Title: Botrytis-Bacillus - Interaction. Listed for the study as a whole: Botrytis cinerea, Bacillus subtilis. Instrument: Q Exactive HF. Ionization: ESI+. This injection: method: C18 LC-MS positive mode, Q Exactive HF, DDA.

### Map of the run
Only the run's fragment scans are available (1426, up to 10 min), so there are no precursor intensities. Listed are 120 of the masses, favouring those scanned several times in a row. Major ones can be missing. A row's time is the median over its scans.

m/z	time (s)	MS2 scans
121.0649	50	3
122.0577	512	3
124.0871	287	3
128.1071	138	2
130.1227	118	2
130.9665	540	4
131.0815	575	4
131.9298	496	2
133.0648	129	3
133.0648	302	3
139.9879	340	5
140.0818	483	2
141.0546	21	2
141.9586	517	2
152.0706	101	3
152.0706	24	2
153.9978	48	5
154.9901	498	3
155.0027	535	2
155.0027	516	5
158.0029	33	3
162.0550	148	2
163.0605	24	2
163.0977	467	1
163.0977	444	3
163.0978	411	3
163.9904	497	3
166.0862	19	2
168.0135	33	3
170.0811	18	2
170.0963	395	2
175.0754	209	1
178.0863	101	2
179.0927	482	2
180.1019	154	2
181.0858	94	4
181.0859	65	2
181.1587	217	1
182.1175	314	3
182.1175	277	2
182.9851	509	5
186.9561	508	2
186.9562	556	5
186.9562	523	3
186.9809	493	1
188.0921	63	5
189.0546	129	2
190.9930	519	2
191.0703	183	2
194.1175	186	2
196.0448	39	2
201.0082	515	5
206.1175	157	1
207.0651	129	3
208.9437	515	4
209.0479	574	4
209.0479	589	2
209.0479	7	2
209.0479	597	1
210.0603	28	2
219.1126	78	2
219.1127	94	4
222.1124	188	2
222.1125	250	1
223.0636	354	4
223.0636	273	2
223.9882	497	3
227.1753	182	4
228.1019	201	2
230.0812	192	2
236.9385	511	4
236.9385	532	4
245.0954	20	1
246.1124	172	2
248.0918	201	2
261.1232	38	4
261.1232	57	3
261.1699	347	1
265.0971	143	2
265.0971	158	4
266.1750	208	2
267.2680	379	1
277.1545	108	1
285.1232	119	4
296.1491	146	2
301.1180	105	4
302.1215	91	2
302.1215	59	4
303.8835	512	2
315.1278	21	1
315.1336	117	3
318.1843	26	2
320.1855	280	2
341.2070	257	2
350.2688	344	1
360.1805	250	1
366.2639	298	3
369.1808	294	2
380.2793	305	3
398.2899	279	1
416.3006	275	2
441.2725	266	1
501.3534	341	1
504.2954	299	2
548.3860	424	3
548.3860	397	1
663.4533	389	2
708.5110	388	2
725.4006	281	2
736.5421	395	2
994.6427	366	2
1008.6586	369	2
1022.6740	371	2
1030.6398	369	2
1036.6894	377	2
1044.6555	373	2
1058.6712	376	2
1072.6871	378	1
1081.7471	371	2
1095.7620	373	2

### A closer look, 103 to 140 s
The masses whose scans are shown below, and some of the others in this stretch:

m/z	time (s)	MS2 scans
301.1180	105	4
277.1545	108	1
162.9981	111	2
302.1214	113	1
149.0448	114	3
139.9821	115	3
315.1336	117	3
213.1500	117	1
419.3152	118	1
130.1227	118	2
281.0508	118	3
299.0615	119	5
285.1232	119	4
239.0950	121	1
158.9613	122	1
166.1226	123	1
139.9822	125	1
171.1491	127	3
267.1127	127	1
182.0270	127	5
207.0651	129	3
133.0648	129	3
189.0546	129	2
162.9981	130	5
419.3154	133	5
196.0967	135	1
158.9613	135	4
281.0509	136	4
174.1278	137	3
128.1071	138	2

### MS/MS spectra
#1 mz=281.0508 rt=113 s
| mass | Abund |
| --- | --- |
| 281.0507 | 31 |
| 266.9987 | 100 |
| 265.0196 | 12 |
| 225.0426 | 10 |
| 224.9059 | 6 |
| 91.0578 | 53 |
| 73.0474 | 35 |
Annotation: Reads as siloxane background ion. Confidence 0.95.

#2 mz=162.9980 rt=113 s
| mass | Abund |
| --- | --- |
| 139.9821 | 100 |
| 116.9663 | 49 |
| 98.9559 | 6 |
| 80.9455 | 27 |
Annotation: Reads as inorganic or metal-containing ion. Confidence 0.80.

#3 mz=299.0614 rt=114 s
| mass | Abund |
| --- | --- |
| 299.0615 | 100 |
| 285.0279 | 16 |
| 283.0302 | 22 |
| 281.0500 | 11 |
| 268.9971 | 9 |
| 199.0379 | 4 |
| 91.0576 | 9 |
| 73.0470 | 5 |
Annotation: Reads as metal adduct ion. Confidence 0.52.

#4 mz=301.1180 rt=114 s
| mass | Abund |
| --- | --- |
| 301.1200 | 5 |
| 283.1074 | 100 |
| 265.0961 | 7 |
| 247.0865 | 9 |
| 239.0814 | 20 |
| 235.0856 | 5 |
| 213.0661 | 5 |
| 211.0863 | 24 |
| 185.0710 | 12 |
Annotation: Tentatively 3,4,5-trihydroxy-1-(9H-pyrido[3,4-b]indol-1-yl)pentan-1-one, O=C(CC(O)C(O)CO)c1nccc2c1[nH]c1ccccc12 (C16H16N2O4, [M+H]+). Confidence 0.64. Class: Harmala alkaloids.
Structure candidates for C16H16N2O4 [M+H]+, most likely first: 3,4,5-trihydroxy-1-(9H-pyrido[3,4-b]indol-1-yl)pentan-1-one, O=C(CC(O)C(O)CO)c1nccc2c1[nH]c1ccccc12 64%; 3,4,5-trihydroxy-2-(9H-pyrido[3,4-b]indol-1-yl)pentanal, O=CC(c1nccc2c1[nH]c1ccccc12)C(O)C(O)CO 3%; none of these 33%
Peaks: 301.1200 C16H17N2O4+ (precursor); 283.1074 C16H15N2O3+ loss of H2O; 247.0865 C16H11N2O+ loss of 3 H2O; 239.0814 C14H11N2O2+ loss of C2H6O2; 213.0661 C12H9N2O2+ loss of C4H8O2; 211.0863 C13H11N2O+ loss of C3H6O3; 185.0710 C11H9N2O+

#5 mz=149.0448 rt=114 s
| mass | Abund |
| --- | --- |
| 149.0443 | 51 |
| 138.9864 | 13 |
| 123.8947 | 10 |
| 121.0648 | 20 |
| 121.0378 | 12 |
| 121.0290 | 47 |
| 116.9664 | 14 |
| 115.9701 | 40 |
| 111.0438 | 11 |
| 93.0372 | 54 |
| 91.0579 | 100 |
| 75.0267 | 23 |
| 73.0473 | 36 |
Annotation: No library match. No confident formula. By mass alone: 111.0438 C6H7O2+.

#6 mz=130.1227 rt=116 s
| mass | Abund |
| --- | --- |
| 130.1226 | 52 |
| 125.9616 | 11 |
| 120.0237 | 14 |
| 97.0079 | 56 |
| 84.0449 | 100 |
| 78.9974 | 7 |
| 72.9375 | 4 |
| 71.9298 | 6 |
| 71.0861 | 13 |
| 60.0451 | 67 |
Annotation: C7H16NO+; most likely C7H15NO as [M+H]+. No structure assigned. Much of the strong signal is not assigned to this ion.

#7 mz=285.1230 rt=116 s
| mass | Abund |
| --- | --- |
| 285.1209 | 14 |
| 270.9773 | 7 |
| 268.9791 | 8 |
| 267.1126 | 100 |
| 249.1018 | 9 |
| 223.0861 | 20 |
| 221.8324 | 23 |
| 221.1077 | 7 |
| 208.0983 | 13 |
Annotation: Tentatively Fusarindole D, O=C(CCC(O)CO)c1nccc2c1[nH]c1ccccc12 or a related isomer (C16H16N2O3, [M+H]+). Confidence 0.51. Class: Harmala alkaloids.
Structure candidates for C16H16N2O3 [M+H]+, most likely first: Fusarindole D, O=C(CCC(O)CO)c1nccc2c1[nH]c1ccccc12 31%; Fusarindole E, O=C(c1nccc2c1[nH]c1ccccc12)C(O)CCCO 8%; CC(O)C(O)CC(=O)c1nccc2c1[nH]c1ccccc12 (in silico) 3%; none of these 58%
Peaks: 285.1209 C16H17N2O3+ (precursor); 267.1126 C16H15N2O2+ loss of H2O; 249.1018 C16H13N2O+ loss of 2 H2O; 223.0861 C14H11N2O+ loss of C2H6O2; 221.1077 C15H13N2+ loss of CH2O2 + H2O

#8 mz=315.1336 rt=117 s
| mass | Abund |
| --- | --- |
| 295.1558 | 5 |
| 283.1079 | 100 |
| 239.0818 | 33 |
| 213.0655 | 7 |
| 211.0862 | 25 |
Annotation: C17H19N2O4+; most likely C17H18N2O4 as [M+H]+. No structure assigned. Confidence 0.92. Class: Harmala alkaloids. This scan alone may not settle the call.
Structure candidates for C17H18N2O4 [M+H]+, most likely first: COC(CC(=O)c1nccc2c1[nH]c1ccccc12)C(O)CO (in silico) 16%; none of these 84%
Peaks: 283.1079 C16H15N2O3+ loss of CH4O; 239.0818 C14H11N2O2+ loss of C3H8O2; 213.0655 C12H9N2O2+; 211.0862 C13H11N2O+

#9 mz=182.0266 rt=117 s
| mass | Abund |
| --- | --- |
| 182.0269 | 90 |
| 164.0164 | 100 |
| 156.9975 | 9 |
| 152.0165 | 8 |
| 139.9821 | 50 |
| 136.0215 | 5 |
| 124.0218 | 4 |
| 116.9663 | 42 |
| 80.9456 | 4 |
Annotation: C8H8NO2S+; most likely C8H7NO2S as [M+H]+. No structure assigned. Confidence 0.89.
Structure candidates for C8H7NO2S [M+H]+, most likely first: OCc1ccc(-c2nccs2)o1 (in silico) 21%; none of these 79%
Peaks: 182.0269 C8H8NO2S+ (precursor); 164.0164 C8H6NOS+ loss of H2O; 152.0165 C7H6NOS+ loss of CH2O; 136.0215 C7H6NS+ loss of CH2O2; 124.0218 C6H6NS+ loss of C2H2O2

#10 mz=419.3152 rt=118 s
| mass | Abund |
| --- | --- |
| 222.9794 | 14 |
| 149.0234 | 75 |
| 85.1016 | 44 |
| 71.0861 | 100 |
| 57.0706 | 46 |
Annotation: C26H43O4+; most likely C26H42O4 as [M+H]+. No structure assigned. Confidence 0.97. Class: Benzene and substituted derivatives.
Peaks: 149.0234 C8H5O3+; 85.1016 C6H13+; 71.0861 C5H11+; 57.0706 C4H9+

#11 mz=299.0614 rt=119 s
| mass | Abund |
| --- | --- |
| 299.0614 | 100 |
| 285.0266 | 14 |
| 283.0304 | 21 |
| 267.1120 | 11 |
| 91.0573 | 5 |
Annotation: Best ion formula, uncertain: C12H16N2O3PS+. Confidence 0.51.
Peaks: 299.0614 C12H16N2O3PS+ (precursor); 283.0304 C11H12N2O3PS+ loss of CH4; 91.0573 C4H11S+

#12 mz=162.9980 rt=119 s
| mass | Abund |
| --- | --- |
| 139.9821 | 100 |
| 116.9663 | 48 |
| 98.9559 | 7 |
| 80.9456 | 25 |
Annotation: Reads as inorganic or metal-containing ion. Confidence 0.80.

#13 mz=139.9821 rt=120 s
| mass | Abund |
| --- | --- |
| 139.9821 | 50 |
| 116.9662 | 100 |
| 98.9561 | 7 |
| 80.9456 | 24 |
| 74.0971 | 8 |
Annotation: Reads as inorganic or metal-containing ion. Confidence 0.80.

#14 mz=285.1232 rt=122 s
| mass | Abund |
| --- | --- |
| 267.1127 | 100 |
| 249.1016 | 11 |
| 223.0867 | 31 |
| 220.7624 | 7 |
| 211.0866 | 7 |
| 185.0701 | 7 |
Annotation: Tentatively Fusarindole D, O=C(CCC(O)CO)c1nccc2c1[nH]c1ccccc12 or a related isomer (C16H16N2O3, [M+H]+). Confidence 0.51. Class: Harmala alkaloids.
Structure candidates for C16H16N2O3 [M+H]+, most likely first: Fusarindole D, O=C(CCC(O)CO)c1nccc2c1[nH]c1ccccc12 31%; Fusarindole E, O=C(c1nccc2c1[nH]c1ccccc12)C(O)CCCO 8%; CC(O)C(O)CC(=O)c1nccc2c1[nH]c1ccccc12 (in silico) 3%; none of these 58%
Peaks: 267.1127 C16H15N2O2+ loss of H2O; 249.1016 C16H13N2O+ loss of 2 H2O; 223.0867 C14H11N2O+ loss of C2H6O2; 211.0866 C13H11N2O+ loss of C3H6O2

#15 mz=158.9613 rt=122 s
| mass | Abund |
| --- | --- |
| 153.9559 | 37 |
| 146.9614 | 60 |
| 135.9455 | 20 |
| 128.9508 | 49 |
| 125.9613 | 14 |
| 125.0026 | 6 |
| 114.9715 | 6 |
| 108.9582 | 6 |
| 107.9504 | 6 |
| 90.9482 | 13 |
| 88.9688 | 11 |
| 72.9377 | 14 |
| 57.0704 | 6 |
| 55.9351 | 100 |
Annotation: Reads as salt cluster ion. Confidence 0.80.

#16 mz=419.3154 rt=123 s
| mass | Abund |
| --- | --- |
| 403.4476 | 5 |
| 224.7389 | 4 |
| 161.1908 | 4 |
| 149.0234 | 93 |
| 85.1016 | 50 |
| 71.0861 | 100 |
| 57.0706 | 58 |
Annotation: C26H43O4+; most likely C26H42O4 as [M+H]+. No structure assigned. Confidence 0.98. Class: Benzene and substituted derivatives.
Peaks: 149.0234 C8H5O3+; 85.1016 C6H13+; 71.0861 C5H11+; 57.0706 C4H9+

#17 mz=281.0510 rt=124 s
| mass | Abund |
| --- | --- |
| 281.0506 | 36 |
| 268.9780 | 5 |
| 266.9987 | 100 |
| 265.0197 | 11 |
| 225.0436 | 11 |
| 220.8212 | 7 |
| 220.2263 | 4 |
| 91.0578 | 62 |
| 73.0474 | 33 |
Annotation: Reads as siloxane background ion. Confidence 0.95.

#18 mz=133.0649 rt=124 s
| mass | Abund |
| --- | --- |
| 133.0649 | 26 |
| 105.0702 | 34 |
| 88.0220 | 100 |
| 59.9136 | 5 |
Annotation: C9H9O+; most likely C9H8O as [M+H]+. No structure assigned. Much of the strong signal is not assigned to this ion.

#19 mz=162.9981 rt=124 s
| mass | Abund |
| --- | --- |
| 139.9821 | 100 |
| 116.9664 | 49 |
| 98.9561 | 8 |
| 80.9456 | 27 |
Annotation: Reads as inorganic or metal-containing ion. Confidence 0.80.

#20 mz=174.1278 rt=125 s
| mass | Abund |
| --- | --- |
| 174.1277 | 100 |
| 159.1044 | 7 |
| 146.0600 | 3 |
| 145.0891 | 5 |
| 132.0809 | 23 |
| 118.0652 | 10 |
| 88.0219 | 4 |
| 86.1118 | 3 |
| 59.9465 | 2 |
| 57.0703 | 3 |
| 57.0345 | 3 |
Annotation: [M+H]+ of C12H15N, probably 2,2,4-Trimethyl-1,2-dihydroquinoline, CC1=CC(C)(C)Nc2ccccc21. Confidence 0.75.
Structure candidates for C12H15N [M+H]+, most likely first: 2,2,4-Trimethyl-1,2-dihydroquinoline, CC1=CC(C)(C)Nc2ccccc21 75%; none of these 25%
Peaks: 174.1277 C12H16N+ (precursor); 159.1044 C11H13N+•; 145.0891 C10H11N+•; 132.0809 C9H10N+ loss of C3H6; 118.0652 C8H8N+ loss of C4H8; 57.0703 C4H9+

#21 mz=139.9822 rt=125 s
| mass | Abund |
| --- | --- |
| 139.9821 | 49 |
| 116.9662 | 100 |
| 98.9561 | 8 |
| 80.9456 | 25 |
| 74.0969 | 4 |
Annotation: Reads as inorganic or metal-containing ion. Confidence 0.80.

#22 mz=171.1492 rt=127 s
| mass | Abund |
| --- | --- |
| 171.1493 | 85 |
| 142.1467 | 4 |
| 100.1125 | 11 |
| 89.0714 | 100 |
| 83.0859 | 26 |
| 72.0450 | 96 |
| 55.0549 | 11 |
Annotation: C9H19N2O+; most likely C9H18N2O as [M+H]+. No structure assigned. Confidence 0.90.
Structure candidates for C9H18N2O [M+H]+, most likely first: 3-Cyclohexyl-1,1-dimethylurea, CN(C)C(=O)NC1CCCCC1 28%; none of these 72%
Peaks: 171.1493 C9H19N2O+ (precursor); 100.1125 C6H14N+ loss of C3H5NO; 89.0714 C3H9N2O+ loss of C6H10; 83.0859 C6H11+ loss of C3H8N2O; 72.0450 C3H6NO+ loss of C6H13N; 55.0549 C4H7+

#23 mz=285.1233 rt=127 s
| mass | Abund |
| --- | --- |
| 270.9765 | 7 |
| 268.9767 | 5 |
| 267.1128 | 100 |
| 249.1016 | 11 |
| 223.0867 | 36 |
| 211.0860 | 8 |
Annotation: Tentatively Fusarindole D, O=C(CCC(O)CO)c1nccc2c1[nH]c1ccccc12 or a related isomer (C16H16N2O3, [M+H]+). Confidence 0.51. Class: Harmala alkaloids.
Structure candidates for C16H16N2O3 [M+H]+, most likely first: Fusarindole D, O=C(CCC(O)CO)c1nccc2c1[nH]c1ccccc12 31%; Fusarindole E, O=C(c1nccc2c1[nH]c1ccccc12)C(O)CCCO 8%; CC(O)C(O)CC(=O)c1nccc2c1[nH]c1ccccc12 (in silico) 3%; none of these 58%
Peaks: 267.1128 C16H15N2O2+ loss of H2O; 223.0867 C14H11N2O+ loss of C2H6O2; 211.0860 C13H11N2O+ loss of C3H6O2

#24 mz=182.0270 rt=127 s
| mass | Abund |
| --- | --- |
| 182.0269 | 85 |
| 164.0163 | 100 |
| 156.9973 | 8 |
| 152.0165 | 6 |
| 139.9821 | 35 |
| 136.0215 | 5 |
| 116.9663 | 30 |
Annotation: C8H8NO2S+; most likely C8H7NO2S as [M+H]+. No structure assigned. Confidence 0.89.
Structure candidates for C8H7NO2S [M+H]+, most likely first: OCc1ccc(-c2nccs2)o1 (in silico) 21%; none of these 79%
Peaks: 182.0269 C8H8NO2S+ (precursor); 164.0163 C8H6NOS+ loss of H2O; 152.0165 C7H6NOS+ loss of CH2O; 136.0215 C7H6NS+ loss of CH2O2

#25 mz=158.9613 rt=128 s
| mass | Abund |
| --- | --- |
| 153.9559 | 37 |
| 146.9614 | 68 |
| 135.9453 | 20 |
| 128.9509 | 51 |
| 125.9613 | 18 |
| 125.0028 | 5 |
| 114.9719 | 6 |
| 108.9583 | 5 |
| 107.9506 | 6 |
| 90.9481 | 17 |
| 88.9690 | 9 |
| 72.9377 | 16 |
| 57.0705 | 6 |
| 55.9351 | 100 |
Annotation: Reads as salt cluster ion. Confidence 0.80.

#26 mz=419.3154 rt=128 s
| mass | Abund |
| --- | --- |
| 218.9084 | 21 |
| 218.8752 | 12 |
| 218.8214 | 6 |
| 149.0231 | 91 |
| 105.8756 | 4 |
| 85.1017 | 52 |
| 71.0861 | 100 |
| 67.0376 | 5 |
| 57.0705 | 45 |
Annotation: C26H43O4+; most likely C26H42O4 as [M+H]+. No structure assigned. Confidence 0.96. Class: Benzene and substituted derivatives.
Peaks: 149.0231 C8H5O3+; 85.1017 C6H13+; 71.0861 C5H11+; 57.0705 C4H9+

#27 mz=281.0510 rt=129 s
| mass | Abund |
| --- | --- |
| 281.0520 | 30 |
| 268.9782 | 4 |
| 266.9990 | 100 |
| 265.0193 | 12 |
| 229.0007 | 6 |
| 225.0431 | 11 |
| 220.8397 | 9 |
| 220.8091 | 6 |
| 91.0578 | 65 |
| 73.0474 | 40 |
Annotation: Reads as siloxane background ion. Confidence 0.95.

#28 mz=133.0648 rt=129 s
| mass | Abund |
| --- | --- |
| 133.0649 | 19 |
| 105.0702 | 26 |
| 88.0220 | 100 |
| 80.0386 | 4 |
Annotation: Composition C9H9O+; not identified further. This scan alone may not settle the call. Much of the strong signal is not assigned to this ion.

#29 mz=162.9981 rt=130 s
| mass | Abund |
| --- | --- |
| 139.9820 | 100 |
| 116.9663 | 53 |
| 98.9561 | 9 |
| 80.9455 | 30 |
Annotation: Reads as inorganic or metal-containing ion. Confidence 0.80.

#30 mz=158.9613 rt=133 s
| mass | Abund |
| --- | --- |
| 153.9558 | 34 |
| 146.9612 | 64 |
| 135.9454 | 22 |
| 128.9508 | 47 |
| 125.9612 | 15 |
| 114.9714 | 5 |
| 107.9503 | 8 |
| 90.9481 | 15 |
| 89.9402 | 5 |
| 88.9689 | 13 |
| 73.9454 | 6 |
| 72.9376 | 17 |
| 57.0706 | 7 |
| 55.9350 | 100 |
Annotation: Reads as salt cluster ion. Confidence 0.80.

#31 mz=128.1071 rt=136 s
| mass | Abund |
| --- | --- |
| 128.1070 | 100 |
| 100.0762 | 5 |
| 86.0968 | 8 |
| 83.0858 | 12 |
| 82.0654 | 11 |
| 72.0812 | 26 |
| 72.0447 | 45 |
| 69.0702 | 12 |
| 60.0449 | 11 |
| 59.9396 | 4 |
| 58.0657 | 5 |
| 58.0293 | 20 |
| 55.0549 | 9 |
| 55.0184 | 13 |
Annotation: Composition C7H14NO+; not identified further. Confidence 1.00. Class: Carboxylic acids and derivatives.
Peaks: 128.1070 C7H14NO+ (precursor); 100.0762 C5H10NO+ loss of C2H4; 86.0968 C5H12N+ loss of C2H2O; 83.0858 C6H11+ loss of CH3NO; 82.0654 C5H8N+ loss of C2H6O; 72.0812 C4H10N+ loss of C3H4O; 72.0447 C3H6NO+ loss of C4H8; 69.0702 C5H9+ loss of C2H5NO; 60.0449 C2H6NO+ loss of C5H8; 58.0657 C3H8N+ loss of C4H6O; 58.0293 C2H4NO+ loss of C5H10; 55.0549 C4H7+ loss of C3H7NO; 55.0184 C3H3O+ loss of C4H11N

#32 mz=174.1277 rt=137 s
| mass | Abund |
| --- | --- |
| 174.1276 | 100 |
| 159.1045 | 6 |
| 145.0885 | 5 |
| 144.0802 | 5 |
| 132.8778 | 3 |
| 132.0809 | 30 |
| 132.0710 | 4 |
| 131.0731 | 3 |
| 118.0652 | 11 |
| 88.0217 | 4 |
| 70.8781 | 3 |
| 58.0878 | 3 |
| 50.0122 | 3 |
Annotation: C12H16N+; most likely C12H15N as [M+H]+. No structure assigned. Confidence 1.00.
Structure candidates for C12H15N [M+H]+, most likely first: 2,2,4-Trimethyl-1,2-dihydroquinoline, CC1=CC(C)(C)Nc2ccccc21 21%; none of these 79%
Peaks: 174.1276 C12H16N+ (precursor); 159.1045 C11H13N+•; 145.0885 C10H11N+•; 144.0802 C10H10N+ loss of C2H6; 132.0809 C9H10N+ loss of C3H6; 131.0731 C9H9N+•; 118.0652 C8H8N+ loss of C4H8

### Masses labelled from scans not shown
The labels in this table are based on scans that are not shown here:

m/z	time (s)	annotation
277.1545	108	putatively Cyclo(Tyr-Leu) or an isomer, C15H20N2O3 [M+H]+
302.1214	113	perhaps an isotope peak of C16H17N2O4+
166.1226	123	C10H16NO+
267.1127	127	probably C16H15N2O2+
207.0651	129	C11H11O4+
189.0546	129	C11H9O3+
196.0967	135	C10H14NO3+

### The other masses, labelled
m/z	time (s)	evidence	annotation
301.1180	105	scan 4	tentatively 3,4,5-trihydroxy-1-(9H-pyrido[3,4-b]indol-1-yl)pentan-1-one, C16H16N2O4 [M+H]+
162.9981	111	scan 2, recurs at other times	probably an inorganic or metal-containing ion (perhaps background, or a peak's tail)
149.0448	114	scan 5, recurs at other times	unknown (perhaps background, or a peak's tail)
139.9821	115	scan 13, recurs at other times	probably an inorganic or metal-containing ion (perhaps background, or a peak's tail)
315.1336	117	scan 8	probably C17H18N2O4 [M+H]+
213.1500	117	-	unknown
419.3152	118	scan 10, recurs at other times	probably C26H42O4 [M+H]+ (perhaps background, or a peak's tail)
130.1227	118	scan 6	probably C7H15NO [M+H]+ (the spectrum may be mixed)
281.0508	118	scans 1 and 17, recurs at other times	probably a siloxane background ion (perhaps background, or a peak's tail)
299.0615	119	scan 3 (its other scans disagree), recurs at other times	probably a metal adduct ion (perhaps background, or a peak's tail)
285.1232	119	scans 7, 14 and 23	tentatively Fusarindole D or an isomer, C16H16N2O3 [M+H]+
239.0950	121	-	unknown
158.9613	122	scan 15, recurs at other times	probably a salt cluster ion (perhaps background, or a peak's tail)
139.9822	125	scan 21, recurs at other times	probably an inorganic or metal-containing ion (perhaps background, or a peak's tail)
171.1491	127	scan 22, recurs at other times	probably C9H18N2O [M+H]+ (perhaps background, or a peak's tail)
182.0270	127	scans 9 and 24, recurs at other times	probably C8H7NO2S [M+H]+ (perhaps background, or a peak's tail)
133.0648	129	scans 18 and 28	probably C9H8O [M+H]+ (the spectrum may be mixed)
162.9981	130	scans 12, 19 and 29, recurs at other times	probably an inorganic or metal-containing ion (perhaps background, or a peak's tail)
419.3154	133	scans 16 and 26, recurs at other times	probably C26H42O4 [M+H]+ (perhaps background, or a peak's tail)
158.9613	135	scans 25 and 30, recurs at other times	probably a salt cluster ion (perhaps background, or a peak's tail)
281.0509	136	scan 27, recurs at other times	probably a siloxane background ion (perhaps background, or a peak's tail)
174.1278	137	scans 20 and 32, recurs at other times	likely 2,2,4-Trimethyl-1,2-dihydroquinoline, C12H15N [M+H]+, usually a lab contaminant (perhaps background, or a peak's tail)
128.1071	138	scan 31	C7H14NO+